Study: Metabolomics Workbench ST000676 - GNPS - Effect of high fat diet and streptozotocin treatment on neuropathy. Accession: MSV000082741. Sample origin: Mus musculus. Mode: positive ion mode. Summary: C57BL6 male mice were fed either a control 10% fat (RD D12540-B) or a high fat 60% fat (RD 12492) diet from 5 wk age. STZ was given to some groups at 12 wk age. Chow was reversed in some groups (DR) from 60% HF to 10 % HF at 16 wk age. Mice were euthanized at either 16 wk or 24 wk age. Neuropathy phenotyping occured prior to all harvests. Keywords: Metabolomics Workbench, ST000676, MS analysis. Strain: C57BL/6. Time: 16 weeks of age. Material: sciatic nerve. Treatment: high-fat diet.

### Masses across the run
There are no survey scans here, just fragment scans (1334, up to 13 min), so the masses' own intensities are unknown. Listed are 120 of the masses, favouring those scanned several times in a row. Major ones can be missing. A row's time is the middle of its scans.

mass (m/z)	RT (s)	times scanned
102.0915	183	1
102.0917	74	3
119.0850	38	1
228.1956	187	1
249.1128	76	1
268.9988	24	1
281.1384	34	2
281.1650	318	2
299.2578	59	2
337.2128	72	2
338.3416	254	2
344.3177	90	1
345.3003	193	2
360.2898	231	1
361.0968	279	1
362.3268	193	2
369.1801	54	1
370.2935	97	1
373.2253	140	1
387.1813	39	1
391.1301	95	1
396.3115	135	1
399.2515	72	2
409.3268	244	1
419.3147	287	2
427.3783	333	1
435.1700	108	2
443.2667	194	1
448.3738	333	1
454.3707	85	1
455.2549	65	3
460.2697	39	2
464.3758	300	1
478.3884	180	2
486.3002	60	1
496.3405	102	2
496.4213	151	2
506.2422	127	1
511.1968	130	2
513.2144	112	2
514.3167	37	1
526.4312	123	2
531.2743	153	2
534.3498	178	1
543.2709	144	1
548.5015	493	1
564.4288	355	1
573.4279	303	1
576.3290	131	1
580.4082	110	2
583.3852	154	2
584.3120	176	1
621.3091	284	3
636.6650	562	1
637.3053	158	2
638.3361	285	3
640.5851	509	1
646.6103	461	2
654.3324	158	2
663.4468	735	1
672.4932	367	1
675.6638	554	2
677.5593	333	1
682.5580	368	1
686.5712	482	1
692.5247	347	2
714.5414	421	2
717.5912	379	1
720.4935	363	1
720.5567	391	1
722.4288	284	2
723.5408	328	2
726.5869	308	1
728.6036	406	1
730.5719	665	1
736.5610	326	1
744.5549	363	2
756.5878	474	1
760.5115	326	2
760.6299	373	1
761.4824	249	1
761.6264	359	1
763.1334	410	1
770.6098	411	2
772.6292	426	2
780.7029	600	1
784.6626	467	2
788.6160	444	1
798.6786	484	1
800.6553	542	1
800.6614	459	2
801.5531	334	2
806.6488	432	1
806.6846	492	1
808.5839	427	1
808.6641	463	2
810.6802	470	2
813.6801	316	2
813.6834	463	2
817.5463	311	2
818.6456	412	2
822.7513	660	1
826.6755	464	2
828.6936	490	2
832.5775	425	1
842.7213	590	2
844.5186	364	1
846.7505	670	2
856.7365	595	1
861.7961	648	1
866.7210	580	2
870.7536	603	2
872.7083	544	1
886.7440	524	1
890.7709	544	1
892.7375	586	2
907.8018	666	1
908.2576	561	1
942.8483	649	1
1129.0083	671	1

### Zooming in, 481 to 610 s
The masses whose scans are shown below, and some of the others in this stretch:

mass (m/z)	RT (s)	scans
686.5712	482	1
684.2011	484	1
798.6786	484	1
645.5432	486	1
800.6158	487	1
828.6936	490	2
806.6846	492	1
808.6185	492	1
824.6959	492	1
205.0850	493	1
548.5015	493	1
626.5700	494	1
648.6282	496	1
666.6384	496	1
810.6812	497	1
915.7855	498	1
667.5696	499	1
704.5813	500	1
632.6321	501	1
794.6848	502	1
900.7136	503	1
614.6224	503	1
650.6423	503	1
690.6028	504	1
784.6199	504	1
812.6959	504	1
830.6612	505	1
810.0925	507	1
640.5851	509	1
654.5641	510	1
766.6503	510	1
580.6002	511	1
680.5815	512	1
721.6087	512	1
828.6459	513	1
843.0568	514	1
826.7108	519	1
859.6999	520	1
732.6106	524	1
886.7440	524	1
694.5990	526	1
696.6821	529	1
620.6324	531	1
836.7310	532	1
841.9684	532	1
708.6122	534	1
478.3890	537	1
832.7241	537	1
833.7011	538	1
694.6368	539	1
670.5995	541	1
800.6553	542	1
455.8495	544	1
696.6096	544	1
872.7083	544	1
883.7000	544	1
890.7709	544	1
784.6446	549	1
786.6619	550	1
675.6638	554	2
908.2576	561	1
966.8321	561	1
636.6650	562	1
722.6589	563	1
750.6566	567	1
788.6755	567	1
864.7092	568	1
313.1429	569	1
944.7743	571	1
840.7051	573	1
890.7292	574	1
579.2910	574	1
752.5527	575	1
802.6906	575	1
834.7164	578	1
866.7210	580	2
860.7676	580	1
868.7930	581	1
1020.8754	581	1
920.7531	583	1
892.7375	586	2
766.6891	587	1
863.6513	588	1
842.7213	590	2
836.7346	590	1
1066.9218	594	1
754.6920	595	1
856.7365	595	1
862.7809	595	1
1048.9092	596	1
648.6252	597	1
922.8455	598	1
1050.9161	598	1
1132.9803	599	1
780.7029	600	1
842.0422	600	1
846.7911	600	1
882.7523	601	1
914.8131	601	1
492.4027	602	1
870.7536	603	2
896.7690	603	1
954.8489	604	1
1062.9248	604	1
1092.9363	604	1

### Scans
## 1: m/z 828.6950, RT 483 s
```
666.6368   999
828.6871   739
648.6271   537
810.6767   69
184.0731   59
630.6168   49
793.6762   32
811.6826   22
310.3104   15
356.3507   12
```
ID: Likely formula C48H93NO9 ([M+H]+, ion C48H94NO9+). Confidence 0.98. Likely class: Sphingolipids.
Fragment ions: 630.6168 C42H80NO2+; 648.6271 C42H82NO3+; 666.6368 C42H84NO4+; 810.6767 C48H92NO8+ (loss of H2O); 828.6871 C48H94NO9+ (precursor)

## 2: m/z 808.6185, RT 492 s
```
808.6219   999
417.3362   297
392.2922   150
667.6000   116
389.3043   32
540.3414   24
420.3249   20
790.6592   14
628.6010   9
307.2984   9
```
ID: Likely formula C47H86NO7P ([M+H]+, ion C47H87NO7P+). Confidence 0.99. Likely class: Glycerophospholipids.
Fragment ions: 389.3043 C25H41O3+; 417.3362 C27H45O3+; 540.3414 C29H51NO6P+; 667.6000 C45H79O3+; 808.6219 C47H87NO7P+ (precursor)

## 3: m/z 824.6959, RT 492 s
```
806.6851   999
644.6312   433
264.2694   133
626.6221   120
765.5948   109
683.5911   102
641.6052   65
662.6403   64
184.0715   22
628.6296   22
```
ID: [M+H]+ of HexCer 43:2;O2, C49H93NO8. Confidence 0.99.
Fragment ions: 264.2694 C18H34N+; 626.6221 C43H80NO+; 641.6052 C40H81O5+; 644.6312 C43H82NO2+; 662.6403 C43H84NO3+; 806.6851 C49H92NO7+ (loss of H2O)

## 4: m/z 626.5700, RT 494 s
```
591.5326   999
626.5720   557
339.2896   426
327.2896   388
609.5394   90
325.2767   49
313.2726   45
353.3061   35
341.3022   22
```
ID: DG 17:0_18:1, C38H72O5, [M+NH4]+; diacylglycerol by its class-specific fragments. Chain lengths come from the fragments; sn-positions and double-bond positions are open.
Fragment ions: 313.2726 C19H37O3+; 327.2896 C20H39O3+; 339.2896 C21H39O3+; 591.5326 C38H71O4+ (loss of H2O + NH3); 626.5720 C38H76NO5+ (precursor)

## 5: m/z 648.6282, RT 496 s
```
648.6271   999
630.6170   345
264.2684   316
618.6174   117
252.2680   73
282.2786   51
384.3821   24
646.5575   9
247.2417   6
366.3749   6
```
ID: Lipid: Cer 18:1;O2/24:1 (C42H81NO3, [M+H]+). Double-bond positions are not determined.
Fragment ions: 252.2680 C17H34N+; 264.2684 C18H34N+; 282.2786 C18H36NO+; 384.3821 C24H50NO2+; 618.6174 C41H80NO2+ (loss of CH2O); 630.6170 C42H80NO2+ (loss of H2O); 648.6271 C42H82NO3+ (precursor)

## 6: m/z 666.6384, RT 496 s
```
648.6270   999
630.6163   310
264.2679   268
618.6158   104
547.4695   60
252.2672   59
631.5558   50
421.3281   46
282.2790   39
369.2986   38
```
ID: [M+H]+ of Cer 42:1;O3, C42H83NO4. Confidence 0.98.
Fragment ions: 252.2672 C17H34N+; 264.2679 C18H34N+; 618.6158 C41H80NO2+ (loss of CH4O2); 630.6163 C42H80NO2+ (loss of 2 H2O); 648.6270 C42H82NO3+ (loss of H2O)

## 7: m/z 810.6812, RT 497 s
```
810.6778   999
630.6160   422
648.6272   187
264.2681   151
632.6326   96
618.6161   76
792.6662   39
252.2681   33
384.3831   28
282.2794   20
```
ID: Fragments are those of a hexosylceramide. Mass fits HexCer 18:1;O2/24:1, C48H91NO8, as [M+H]+. Double-bond positions are not determined.
Fragment ions: 252.2681 C17H34N+; 264.2681 C18H34N+; 282.2794 C18H36NO+; 384.3831 C24H50NO2+; 618.6161 C41H80NO2+; 630.6160 C42H80NO2+; 632.6326 C42H82NO2+; 648.6272 C42H82NO3+; 792.6662 C48H90NO7+ (loss of H2O); 810.6778 C48H92NO8+ (precursor)

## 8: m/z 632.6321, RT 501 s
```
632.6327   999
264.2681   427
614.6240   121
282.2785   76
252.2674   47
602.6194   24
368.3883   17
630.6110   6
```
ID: The ion is C42H82NO2+. Confidence 1.00.
Fragment ions: 252.2674 C17H34N+; 264.2681 C18H34N+; 282.2785 C18H36NO+; 368.3883 C24H50NO+; 602.6194 C41H80NO+ (loss of CH2O); 614.6240 C42H80NO+ (loss of H2O); 632.6327 C42H82NO2+ (precursor)

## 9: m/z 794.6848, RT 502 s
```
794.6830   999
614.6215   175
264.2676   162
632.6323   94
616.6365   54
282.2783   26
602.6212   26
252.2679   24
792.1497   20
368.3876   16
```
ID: Likely formula C48H93NO8 ([M+H-H2O]+, ion C48H92NO7+). Confidence 0.99.
Fragment ions: 252.2679 C17H34N+; 264.2676 C18H34N+; 282.2783 C18H36NO+; 368.3876 C24H50NO+; 602.6212 C41H80NO+; 614.6215 C42H80NO+; 616.6365 C42H82NO+; 632.6323 C42H82NO2+; 794.6830 C48H92NO7+ (precursor)

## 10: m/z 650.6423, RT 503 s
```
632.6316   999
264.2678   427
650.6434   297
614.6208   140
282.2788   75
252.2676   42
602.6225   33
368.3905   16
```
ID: Cer 18:1;O2/24:0, C42H83NO3, [M+H]+; ceramide by its class-specific fragments.
Fragment ions: 252.2676 C17H34N+; 264.2678 C18H34N+; 282.2788 C18H36NO+; 614.6208 C42H80NO+ (loss of 2 H2O); 632.6316 C42H82NO2+ (loss of H2O); 650.6434 C42H84NO3+ (precursor)

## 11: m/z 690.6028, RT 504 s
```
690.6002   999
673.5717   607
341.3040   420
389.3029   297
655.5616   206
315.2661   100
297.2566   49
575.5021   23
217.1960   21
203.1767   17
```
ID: DG 18:0_22:4, C43H76O5, [M+NH4]+; diacylglycerol by its class-specific fragments.
Fragment ions: 297.2566 C22H33+; 315.2661 C22H35O+; 341.3040 C21H41O3+; 389.3029 C25H41O3+; 655.5616 C43H75O4+ (loss of H2O + NH3); 673.5717 C43H77O5+ (loss of NH3); 690.6002 C43H80NO5+ (precursor)

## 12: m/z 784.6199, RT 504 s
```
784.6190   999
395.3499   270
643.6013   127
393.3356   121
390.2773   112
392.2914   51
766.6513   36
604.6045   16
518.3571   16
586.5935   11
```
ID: Likely formula C45H86NO7P ([M+H]+, ion C45H87NO7P+). Confidence 0.97. Likely class: Glycerophospholipids.
Fragment ions: 392.2914 C20H43NO4P+; 393.3356 C25H45O3+; 395.3499 C25H47O3+; 518.3571 C27H53NO6P+; 604.6045 C40H78NO2+; 643.6013 C43H79O3+; 784.6190 C45H87NO7P+ (precursor)

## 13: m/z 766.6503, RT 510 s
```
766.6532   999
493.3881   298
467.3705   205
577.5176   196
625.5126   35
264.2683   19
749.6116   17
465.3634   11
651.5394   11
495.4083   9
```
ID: Ion formula probably C46H88NO7+.
Fragment ions: 264.2683 C18H34N+; 467.3705 C28H51O5+; 493.3881 C30H53O5+; 577.5176 C37H69O4+; 766.6532 C46H88NO7+ (precursor)

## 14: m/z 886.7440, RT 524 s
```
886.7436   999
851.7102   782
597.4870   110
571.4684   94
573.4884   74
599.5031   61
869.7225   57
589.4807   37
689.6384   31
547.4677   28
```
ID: Ion formula probably C55H100NO7+.
Fragment ions: 571.4684 C37H63O4+; 573.4884 C37H65O4+; 589.4807 C37H65O5+; 597.4870 C39H65O4+; 599.5031 C39H67O4+; 689.6384 C45H85O4+; 851.7102 C55H95O6+ (loss of H2O + NH3); 869.7225 C55H97O7+ (loss of NH3); 886.7436 C55H100NO7+ (precursor)

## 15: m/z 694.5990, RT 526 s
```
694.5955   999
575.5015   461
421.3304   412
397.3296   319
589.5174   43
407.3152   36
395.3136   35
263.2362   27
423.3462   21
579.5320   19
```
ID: Likely formula C42H76O6 ([M+NH4]+, ion C42H80NO6+). Confidence 0.97. Likely class: Glycerolipids.
Fragment ions: 263.2362 C18H31O+; 395.3136 C24H43O4+; 397.3296 C24H45O4+; 407.3152 C25H43O4+; 421.3304 C26H45O4+; 423.3462 C26H47O4+; 575.5015 C37H67O4+; 579.5320 C37H71O4+; 589.5174 C38H69O4+; 694.5955 C42H80NO6+ (precursor)

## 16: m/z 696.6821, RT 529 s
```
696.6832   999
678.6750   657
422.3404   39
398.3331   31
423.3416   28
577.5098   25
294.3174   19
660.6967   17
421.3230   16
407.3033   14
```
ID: Losses from the precursor: H2O to 678.6750. Formula candidates: C44H90NO4+ 0.82. The first would be C44H89NO4 as [M+H]+.

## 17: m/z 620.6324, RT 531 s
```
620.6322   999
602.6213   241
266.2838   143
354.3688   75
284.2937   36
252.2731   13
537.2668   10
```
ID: The ion is C41H82NO2+. Confidence 1.00.
Candidates for C41H81NO2 [M+H]+, with the chance of each: CCCCCCCCCCCCCC=CC(O)C(C)NC(=O)CCCCCCCCCCCCCCCCCCCCCC (in silico): 0.21; something else: 0.79
Fragment ions: 266.2838 C18H36N+; 284.2937 C18H38NO+; 602.6213 C41H80NO+ (loss of H2O); 620.6322 C41H82NO2+ (precursor)

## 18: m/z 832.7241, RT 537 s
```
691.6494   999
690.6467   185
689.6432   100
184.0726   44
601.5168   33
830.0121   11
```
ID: Probably SM 42:1;O2, C47H95N2O6P, as [M+NH4]+. Confidence 0.76.
Fragment ions: 690.6467 C41H89NO4P+

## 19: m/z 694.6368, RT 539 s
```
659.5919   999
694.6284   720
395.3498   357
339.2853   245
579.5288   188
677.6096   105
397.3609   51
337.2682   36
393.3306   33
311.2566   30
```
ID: Likely formula C43H80O5 ([M+NH4]+, ion C43H84NO5+). A better scan would help confirm this. Confidence 0.87.
Fragment ions: 395.3498 C25H47O3+; 659.5919 C43H79O4+ (loss of H2O + NH3); 677.6096 C43H81O5+ (loss of NH3); 694.6284 C43H84NO5+ (precursor)

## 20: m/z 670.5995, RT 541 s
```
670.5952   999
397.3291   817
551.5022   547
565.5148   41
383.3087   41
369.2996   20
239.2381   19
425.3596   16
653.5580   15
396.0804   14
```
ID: Likely formula C40H76O6 ([M+NH4]+, ion C40H80NO6+). Confidence 0.97.
Fragment ions: 397.3291 C24H45O4+; 551.5022 C35H67O4+; 565.5148 C36H69O4+; 670.5952 C40H80NO6+ (precursor)

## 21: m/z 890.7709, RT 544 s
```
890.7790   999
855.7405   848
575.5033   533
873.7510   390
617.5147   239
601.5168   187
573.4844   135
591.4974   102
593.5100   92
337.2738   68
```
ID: Ion formula probably C55H104NO7+.
Fragment ions: 337.2738 C21H37O3+; 573.4844 C37H65O4+; 575.5033 C37H67O4+; 591.4974 C37H67O5+; 593.5100 C37H69O5+; 601.5168 C39H69O4+; 617.5147 C39H69O5+; 855.7405 C55H99O6+ (loss of H2O + NH3); 873.7510 C55H101O7+ (loss of NH3); 890.7790 C55H104NO7+ (precursor)

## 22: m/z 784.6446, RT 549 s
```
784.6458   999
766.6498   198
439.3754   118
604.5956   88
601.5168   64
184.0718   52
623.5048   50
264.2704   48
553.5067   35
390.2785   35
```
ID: Lipid: TG 46:6 (C49H82O6, [M+NH4]+). Sum composition; the individual chains are not resolved.
Fragment ions: 390.2785 C27H36NO+; 439.3754 C27H51O4+; 601.5168 C39H69O4+; 604.5956 C44H76+•; 623.5048 C41H67O4+; 784.6458 C49H86NO6+ (precursor)

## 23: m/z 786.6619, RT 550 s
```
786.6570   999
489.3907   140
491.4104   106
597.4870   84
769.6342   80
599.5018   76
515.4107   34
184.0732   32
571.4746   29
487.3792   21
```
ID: [M+NH4]+ of TG 46:5, C49H84O6 (rule-based lipid annotation).
Fragment ions: 487.3792 C31H51O4+; 489.3907 C31H53O4+; 491.4104 C31H55O4+; 515.4107 C33H55O4+; 571.4746 C37H63O4+; 597.4870 C39H65O4+; 599.5018 C39H67O4+; 769.6342 C49H85O6+ (loss of NH3); 786.6570 C49H88NO6+ (precursor)

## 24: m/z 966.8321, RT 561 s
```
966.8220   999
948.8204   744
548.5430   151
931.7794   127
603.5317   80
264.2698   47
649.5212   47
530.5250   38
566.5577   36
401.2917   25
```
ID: Likely formula C58H111NO9 ([M+H]+, ion C58H112NO9+). Confidence 0.93.
Candidates for C58H111NO9 [M+H]+, with the chance of each: CCCCCCCCCCCCCC=CC(O)C(COC1OC(CO)C(O)C(O)C1OC(=O)CCCCCCCCCCCCCCC)NC(=O)CCCCCCCCCCCCCCCCC (in silico): 0.17; CCCCCCCCCCCCCC=CC(O)C(COC1OC(COC(=O)CCCCCCCCCCCCCCC)C(O)C(O)C1O)NC(=O)CCCCCCCCCCCCCCCCC (in silico): 0.03; something else: 0.80
Fragment ions: 264.2698 C18H34N+; 548.5430 C36H70NO2+; 603.5317 C39H71O4+; 649.5212 C36H73O9+; 948.8204 C58H110NO8+ (loss of H2O); 966.8220 C58H112NO9+ (precursor)

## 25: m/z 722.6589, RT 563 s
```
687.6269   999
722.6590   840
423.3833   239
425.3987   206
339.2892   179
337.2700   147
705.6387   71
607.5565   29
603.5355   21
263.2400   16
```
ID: Likely formula C45H84O5 ([M+NH4]+, ion C45H88NO5+). Confidence 0.98.
Fragment ions: 339.2892 C21H39O3+; 423.3833 C27H51O3+; 425.3987 C27H53O3+; 687.6269 C45H83O4+ (loss of H2O + NH3); 705.6387 C45H85O5+ (loss of NH3); 722.6590 C45H88NO5+ (precursor)

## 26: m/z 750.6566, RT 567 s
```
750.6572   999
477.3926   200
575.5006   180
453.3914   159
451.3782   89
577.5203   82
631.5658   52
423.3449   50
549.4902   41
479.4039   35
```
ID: [M+NH4]+ of TG 43:2, C46H84O6 (rule-based lipid annotation). Only the total of carbons and double bonds is known.
Fragment ions: 423.3449 C26H47O4+; 451.3782 C28H51O4+; 453.3914 C28H53O4+; 477.3926 C30H53O4+; 549.4902 C35H65O4+; 575.5006 C37H67O4+; 577.5203 C37H69O4+; 631.5658 C41H75O4+; 750.6572 C46H88NO6+ (precursor)

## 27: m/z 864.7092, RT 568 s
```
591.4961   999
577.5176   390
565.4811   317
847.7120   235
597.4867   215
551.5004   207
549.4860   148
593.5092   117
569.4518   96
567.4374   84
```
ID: Lipid: TG 52:8 (C55H90O6, [M+NH4]+). Sum composition; the individual chains are not resolved.
Fragment ions: 549.4860 C35H65O4+; 551.5004 C35H67O4+; 565.4811 C35H65O5+; 567.4374 C37H59O4+; 569.4518 C37H61O4+; 577.5176 C37H69O4+; 591.4961 C37H67O5+; 593.5092 C37H69O5+; 597.4867 C39H65O4+

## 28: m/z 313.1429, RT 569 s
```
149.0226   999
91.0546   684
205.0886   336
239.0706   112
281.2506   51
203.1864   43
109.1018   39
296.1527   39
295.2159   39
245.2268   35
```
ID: Likely Benzyl butyl phthalate, CCCCOC(=O)c1ccccc1C(=O)OCc1ccccc1 or a close isomer (C19H20O4, [M+H]+). Confidence 0.71.
Fragment ions: 91.0546 C7H7+; 149.0226 C8H5O3+; 239.0706 C15H11O3+ (loss of C4H10O)

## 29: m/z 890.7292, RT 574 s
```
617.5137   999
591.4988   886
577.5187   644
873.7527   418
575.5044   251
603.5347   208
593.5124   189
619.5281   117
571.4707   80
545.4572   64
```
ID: Ion formula probably C57H96NO6+.
Fragment ions: 545.4572 C35H61O4+; 571.4707 C37H63O4+; 575.5044 C37H67O4+; 577.5187 C37H69O4+; 591.4988 C37H67O5+; 593.5124 C37H69O5+; 603.5347 C39H71O4+; 617.5137 C39H69O5+; 619.5281 C39H71O5+

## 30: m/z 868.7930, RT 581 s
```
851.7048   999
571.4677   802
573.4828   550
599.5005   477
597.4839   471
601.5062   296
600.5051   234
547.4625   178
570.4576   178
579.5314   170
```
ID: Ion formula probably C53H106NO7+. A better scan would help confirm this.

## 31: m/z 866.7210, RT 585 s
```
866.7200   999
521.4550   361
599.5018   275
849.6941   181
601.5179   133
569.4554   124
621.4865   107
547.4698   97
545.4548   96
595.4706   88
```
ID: Level 3: TG 52:7 | C55H92O6 | [M+NH4]+. Sum composition; the individual chains are not resolved.
Fragment ions: 521.4550 C33H61O4+; 545.4548 C35H61O4+; 547.4698 C35H63O4+; 569.4554 C37H61O4+; 595.4706 C39H63O4+; 599.5018 C39H67O4+; 601.5179 C39H69O4+; 621.4865 C41H65O4+; 849.6941 C55H93O6+ (loss of NH3); 866.7200 C55H96NO6+ (precursor)

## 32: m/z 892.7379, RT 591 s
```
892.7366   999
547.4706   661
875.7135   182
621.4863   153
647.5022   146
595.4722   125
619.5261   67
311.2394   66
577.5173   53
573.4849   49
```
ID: Level 3: TG 54:8 | C57H94O6 | [M+NH4]+.
Fragment ions: 547.4706 C35H63O4+; 573.4849 C37H65O4+; 577.5173 C37H69O4+; 595.4722 C39H63O4+; 619.5261 C39H71O5+; 621.4863 C41H65O4+; 647.5022 C43H67O4+; 875.7135 C57H95O6+ (loss of NH3); 892.7366 C57H98NO6+ (precursor)

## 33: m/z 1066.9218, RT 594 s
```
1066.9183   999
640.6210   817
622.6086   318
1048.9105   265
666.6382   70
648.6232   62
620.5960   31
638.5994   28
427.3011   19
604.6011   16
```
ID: Tentatively CCCCCCCCCCCC=CC(O)C(COC1OC(CO)C(O)C(O)C1OC(=O)CCCCCCCCCCCCCCC)NC(=O)C(O)CCCCCCCCCCCCCCCCCCCCCCCC or a related isomer (C64H123NO10, [M+H]+). Confidence 0.52.
Fragment ions: 622.6086 C40H80NO3+; 640.6210 C40H82NO4+; 666.6382 C42H84NO4+; 1048.9105 C64H122NO9+ (loss of H2O); 1066.9183 C64H124NO10+ (precursor)

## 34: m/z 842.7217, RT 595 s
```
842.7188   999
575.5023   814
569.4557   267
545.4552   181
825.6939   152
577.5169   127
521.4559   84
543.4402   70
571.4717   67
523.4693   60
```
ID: [M+NH4]+ of TG 50:5, C53H92O6 (rule-based lipid annotation).
Fragment ions: 521.4559 C33H61O4+; 523.4693 C33H63O4+; 543.4402 C35H59O4+; 545.4552 C35H61O4+; 569.4557 C37H61O4+; 571.4717 C37H63O4+; 575.5023 C37H67O4+; 577.5169 C37H69O4+; 825.6939 C53H93O6+ (loss of NH3); 842.7188 C53H96NO6+ (precursor)

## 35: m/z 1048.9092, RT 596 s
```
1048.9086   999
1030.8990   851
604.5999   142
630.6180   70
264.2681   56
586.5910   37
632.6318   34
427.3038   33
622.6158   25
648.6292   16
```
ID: Ion formula probably C64H122NO9+. Confidence 0.89. Likely class: Sphingolipids.
Fragment ions: 264.2681 C18H34N+; 586.5910 C40H76NO+; 604.5999 C40H78NO2+; 630.6180 C42H80NO2+; 1030.8990 C64H120NO8+ (loss of H2O); 1048.9086 C64H122NO9+ (precursor)

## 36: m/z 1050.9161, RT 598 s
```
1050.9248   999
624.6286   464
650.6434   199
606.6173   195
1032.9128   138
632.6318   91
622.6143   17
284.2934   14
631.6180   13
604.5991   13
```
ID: Ion formula probably C64H122NO9+. The selected precursor is its M+2 isotope peak. Confidence 0.81.

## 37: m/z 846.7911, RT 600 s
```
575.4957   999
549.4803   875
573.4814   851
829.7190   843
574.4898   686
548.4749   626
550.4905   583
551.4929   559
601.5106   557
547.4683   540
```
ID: Ion formula probably C54H104NO5+. This ion alone may not settle the call.

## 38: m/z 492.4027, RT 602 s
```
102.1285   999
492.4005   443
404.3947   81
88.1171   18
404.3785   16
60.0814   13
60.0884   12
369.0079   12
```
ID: Ion formula probably C30H54NO4+. Confidence 0.74.
Fragment ions: 102.1285 C6H16N+; 492.4005 C30H54NO4+ (precursor)

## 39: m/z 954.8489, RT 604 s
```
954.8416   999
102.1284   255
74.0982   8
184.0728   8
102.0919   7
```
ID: Ion formula probably C61H112NO6+. A better scan would help confirm this. Confidence 0.88.

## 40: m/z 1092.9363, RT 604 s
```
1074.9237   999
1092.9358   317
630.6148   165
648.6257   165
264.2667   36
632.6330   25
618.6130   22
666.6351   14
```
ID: Likely formula C66H125NO10 ([M+H]+, ion C66H126NO10+). Confidence 0.99.
Candidates for C66H125NO10 [M+H]+, with the chance of each: CCCCCCC=CCCCCCCCCCC(=O)OC1C(OCC(NC(=O)C(O)CCCCCCCCCCCCCCCCCCCCCC)C(O)C=CCCCCCCCCCCCCC)OC(CO)C(O)C1O: 0.15; something else: 0.85
Fragment ions: 630.6148 C42H80NO2+; 648.6257 C42H82NO3+; 1074.9237 C66H124NO9+ (loss of H2O); 1092.9358 C66H126NO10+ (precursor)

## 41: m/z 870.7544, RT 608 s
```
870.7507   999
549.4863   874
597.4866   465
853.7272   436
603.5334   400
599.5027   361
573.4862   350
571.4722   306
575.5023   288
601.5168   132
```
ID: Level 3: TG 52:5 | C55H96O6 | [M+NH4]+. Only the total of carbons and double bonds is known.
Fragment ions: 549.4863 C35H65O4+; 571.4722 C37H63O4+; 573.4862 C37H65O4+; 575.5023 C37H67O4+; 597.4866 C39H65O4+; 599.5027 C39H67O4+; 601.5168 C39H69O4+; 603.5334 C39H71O4+; 853.7272 C55H97O6+ (loss of NH3); 870.7507 C55H100NO6+ (precursor)

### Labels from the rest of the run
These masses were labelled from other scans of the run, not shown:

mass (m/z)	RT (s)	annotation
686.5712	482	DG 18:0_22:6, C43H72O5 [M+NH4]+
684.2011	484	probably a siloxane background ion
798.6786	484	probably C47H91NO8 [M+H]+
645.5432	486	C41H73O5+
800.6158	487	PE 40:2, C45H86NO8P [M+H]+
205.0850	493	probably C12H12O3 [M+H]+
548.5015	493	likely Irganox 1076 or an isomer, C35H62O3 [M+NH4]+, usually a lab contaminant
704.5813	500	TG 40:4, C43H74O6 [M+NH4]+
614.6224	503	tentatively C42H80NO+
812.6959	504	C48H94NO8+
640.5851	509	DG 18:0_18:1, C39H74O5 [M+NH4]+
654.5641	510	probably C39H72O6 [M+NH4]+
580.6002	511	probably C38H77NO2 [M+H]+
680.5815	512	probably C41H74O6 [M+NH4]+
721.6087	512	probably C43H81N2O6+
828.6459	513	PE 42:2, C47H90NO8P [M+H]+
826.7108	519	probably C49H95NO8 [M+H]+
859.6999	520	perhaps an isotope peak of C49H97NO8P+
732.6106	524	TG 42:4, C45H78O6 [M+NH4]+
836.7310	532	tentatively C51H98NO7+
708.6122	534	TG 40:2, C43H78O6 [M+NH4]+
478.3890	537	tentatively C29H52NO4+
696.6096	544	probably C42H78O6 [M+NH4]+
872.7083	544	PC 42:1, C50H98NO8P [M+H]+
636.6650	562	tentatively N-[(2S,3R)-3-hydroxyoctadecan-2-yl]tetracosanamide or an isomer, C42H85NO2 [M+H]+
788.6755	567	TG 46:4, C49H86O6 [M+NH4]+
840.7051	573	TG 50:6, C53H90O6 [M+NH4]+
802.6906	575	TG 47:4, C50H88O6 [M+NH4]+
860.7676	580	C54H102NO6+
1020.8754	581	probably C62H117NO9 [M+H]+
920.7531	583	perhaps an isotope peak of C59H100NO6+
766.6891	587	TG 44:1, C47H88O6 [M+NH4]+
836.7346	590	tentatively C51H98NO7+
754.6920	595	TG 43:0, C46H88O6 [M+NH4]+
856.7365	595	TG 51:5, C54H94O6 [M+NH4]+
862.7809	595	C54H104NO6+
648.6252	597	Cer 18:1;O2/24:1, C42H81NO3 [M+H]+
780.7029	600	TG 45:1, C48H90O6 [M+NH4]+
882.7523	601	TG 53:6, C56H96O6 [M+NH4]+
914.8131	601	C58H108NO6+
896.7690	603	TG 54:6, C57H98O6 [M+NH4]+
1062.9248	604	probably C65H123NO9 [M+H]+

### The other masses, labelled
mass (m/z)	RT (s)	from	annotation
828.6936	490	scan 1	probably C48H93NO9 [M+H]+
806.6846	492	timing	probably [M+H-H2O]+ of the molecule that gives 824.6959 (HexCer 43:2;O2)
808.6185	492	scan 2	probably C47H86NO7P [M+H]+
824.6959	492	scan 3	HexCer 43:2;O2, C49H93NO8 [M+H]+
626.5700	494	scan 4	DG 17:0_18:1, C38H72O5 [M+NH4]+
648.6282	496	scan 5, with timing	Cer 18:1;O2/24:1, C42H81NO3 [M+H]+, though it may just be [M+H-H2O]+ of the molecule that gives 666.6384 (Cer 42:1;O3)
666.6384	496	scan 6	Cer 42:1;O3, C42H83NO4 [M+H]+
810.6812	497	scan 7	HexCer 18:1;O2/24:1, C48H91NO8 [M+H]+
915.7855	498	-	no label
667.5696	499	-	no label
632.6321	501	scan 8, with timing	probably [M+H-H2O]+ of the molecule that gives 650.6423 (Cer 18:1;O2/24:0)
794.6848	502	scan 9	probably C48H93NO8 [M+H-H2O]+
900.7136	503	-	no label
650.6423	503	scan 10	Cer 18:1;O2/24:0, C42H83NO3 [M+H]+
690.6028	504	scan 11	DG 18:0_22:4, C43H76O5 [M+NH4]+
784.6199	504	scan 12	probably C45H86NO7P [M+H]+
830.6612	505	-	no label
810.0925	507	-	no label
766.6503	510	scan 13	tentatively C46H88NO7+
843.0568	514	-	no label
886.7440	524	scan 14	tentatively C55H100NO7+
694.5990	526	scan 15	probably C42H76O6 [M+NH4]+
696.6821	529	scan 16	no label
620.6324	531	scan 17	C41H82NO2+
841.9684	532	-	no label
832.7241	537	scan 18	likely SM 42:1;O2, C47H95N2O6P [M+NH4]+
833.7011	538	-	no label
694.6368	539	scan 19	probably C43H80O5 [M+NH4]+
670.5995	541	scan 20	probably C40H76O6 [M+NH4]+
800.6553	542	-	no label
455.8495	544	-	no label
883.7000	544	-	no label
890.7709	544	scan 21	tentatively C55H104NO7+
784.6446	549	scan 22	TG 46:6, C49H82O6 [M+NH4]+
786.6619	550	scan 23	TG 46:5, C49H84O6 [M+NH4]+
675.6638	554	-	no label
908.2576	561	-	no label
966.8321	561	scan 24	probably C58H111NO9 [M+H]+
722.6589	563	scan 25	probably C45H84O5 [M+NH4]+
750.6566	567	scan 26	TG 43:2, C46H84O6 [M+NH4]+
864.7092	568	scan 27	TG 52:8, C55H90O6 [M+NH4]+
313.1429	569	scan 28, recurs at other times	likely Benzyl butyl phthalate or an isomer, C19H20O4 [M+H]+, usually a lab contaminant (perhaps background, or a peak's tail)
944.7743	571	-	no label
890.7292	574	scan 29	tentatively C57H96NO6+
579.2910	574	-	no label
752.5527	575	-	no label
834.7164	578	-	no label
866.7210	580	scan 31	TG 52:7, C55H92O6 [M+NH4]+
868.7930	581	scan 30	tentatively C53H106NO7+
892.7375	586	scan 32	TG 54:8, C57H94O6 [M+NH4]+
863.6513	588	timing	probably [M+K]+ of the molecule that gives 842.7213 (TG 50:5)
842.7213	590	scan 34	TG 50:5, C53H92O6 [M+NH4]+
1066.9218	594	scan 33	tentatively CCCCCCCCCCCC=CC(O)C(COC1OC(CO)C(O)C(O)C1OC(=O)CCCCCCCCCCCCCCC)NC(=O)C(O)CCCCCCCCCCCCCCCCCCCCCCCC or an isomer, C64H123NO10 [M+H]+
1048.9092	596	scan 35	tentatively C64H122NO9+
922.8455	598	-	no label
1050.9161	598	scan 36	perhaps an isotope peak of C64H122NO9+
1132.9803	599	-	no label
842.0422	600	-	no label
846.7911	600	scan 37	tentatively C54H104NO5+
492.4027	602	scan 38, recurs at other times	tentatively C30H54NO4+ (perhaps background, or a peak's tail)
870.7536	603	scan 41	TG 52:5, C55H96O6 [M+NH4]+
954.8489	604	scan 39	tentatively C61H112NO6+
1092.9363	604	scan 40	probably C66H125NO10 [M+H]+

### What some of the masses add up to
- At 492 s, 2 masses probably come from one molecule, HexCer 43:2;O2 (C49H93NO8): 824.6959 [M+H]+ and 806.6846 [M+H-H2O]+.
- At 503 s, 2 masses probably come from one molecule, Cer 18:1;O2/24:0 (C42H83NO3): 650.6423 [M+H]+ and 632.6321 [M+H-H2O]+.
- At 590 s, 2 masses probably come from one molecule, TG 50:5 (C53H92O6): 842.7213 [M+NH4]+ and 863.6513 [M+K]+.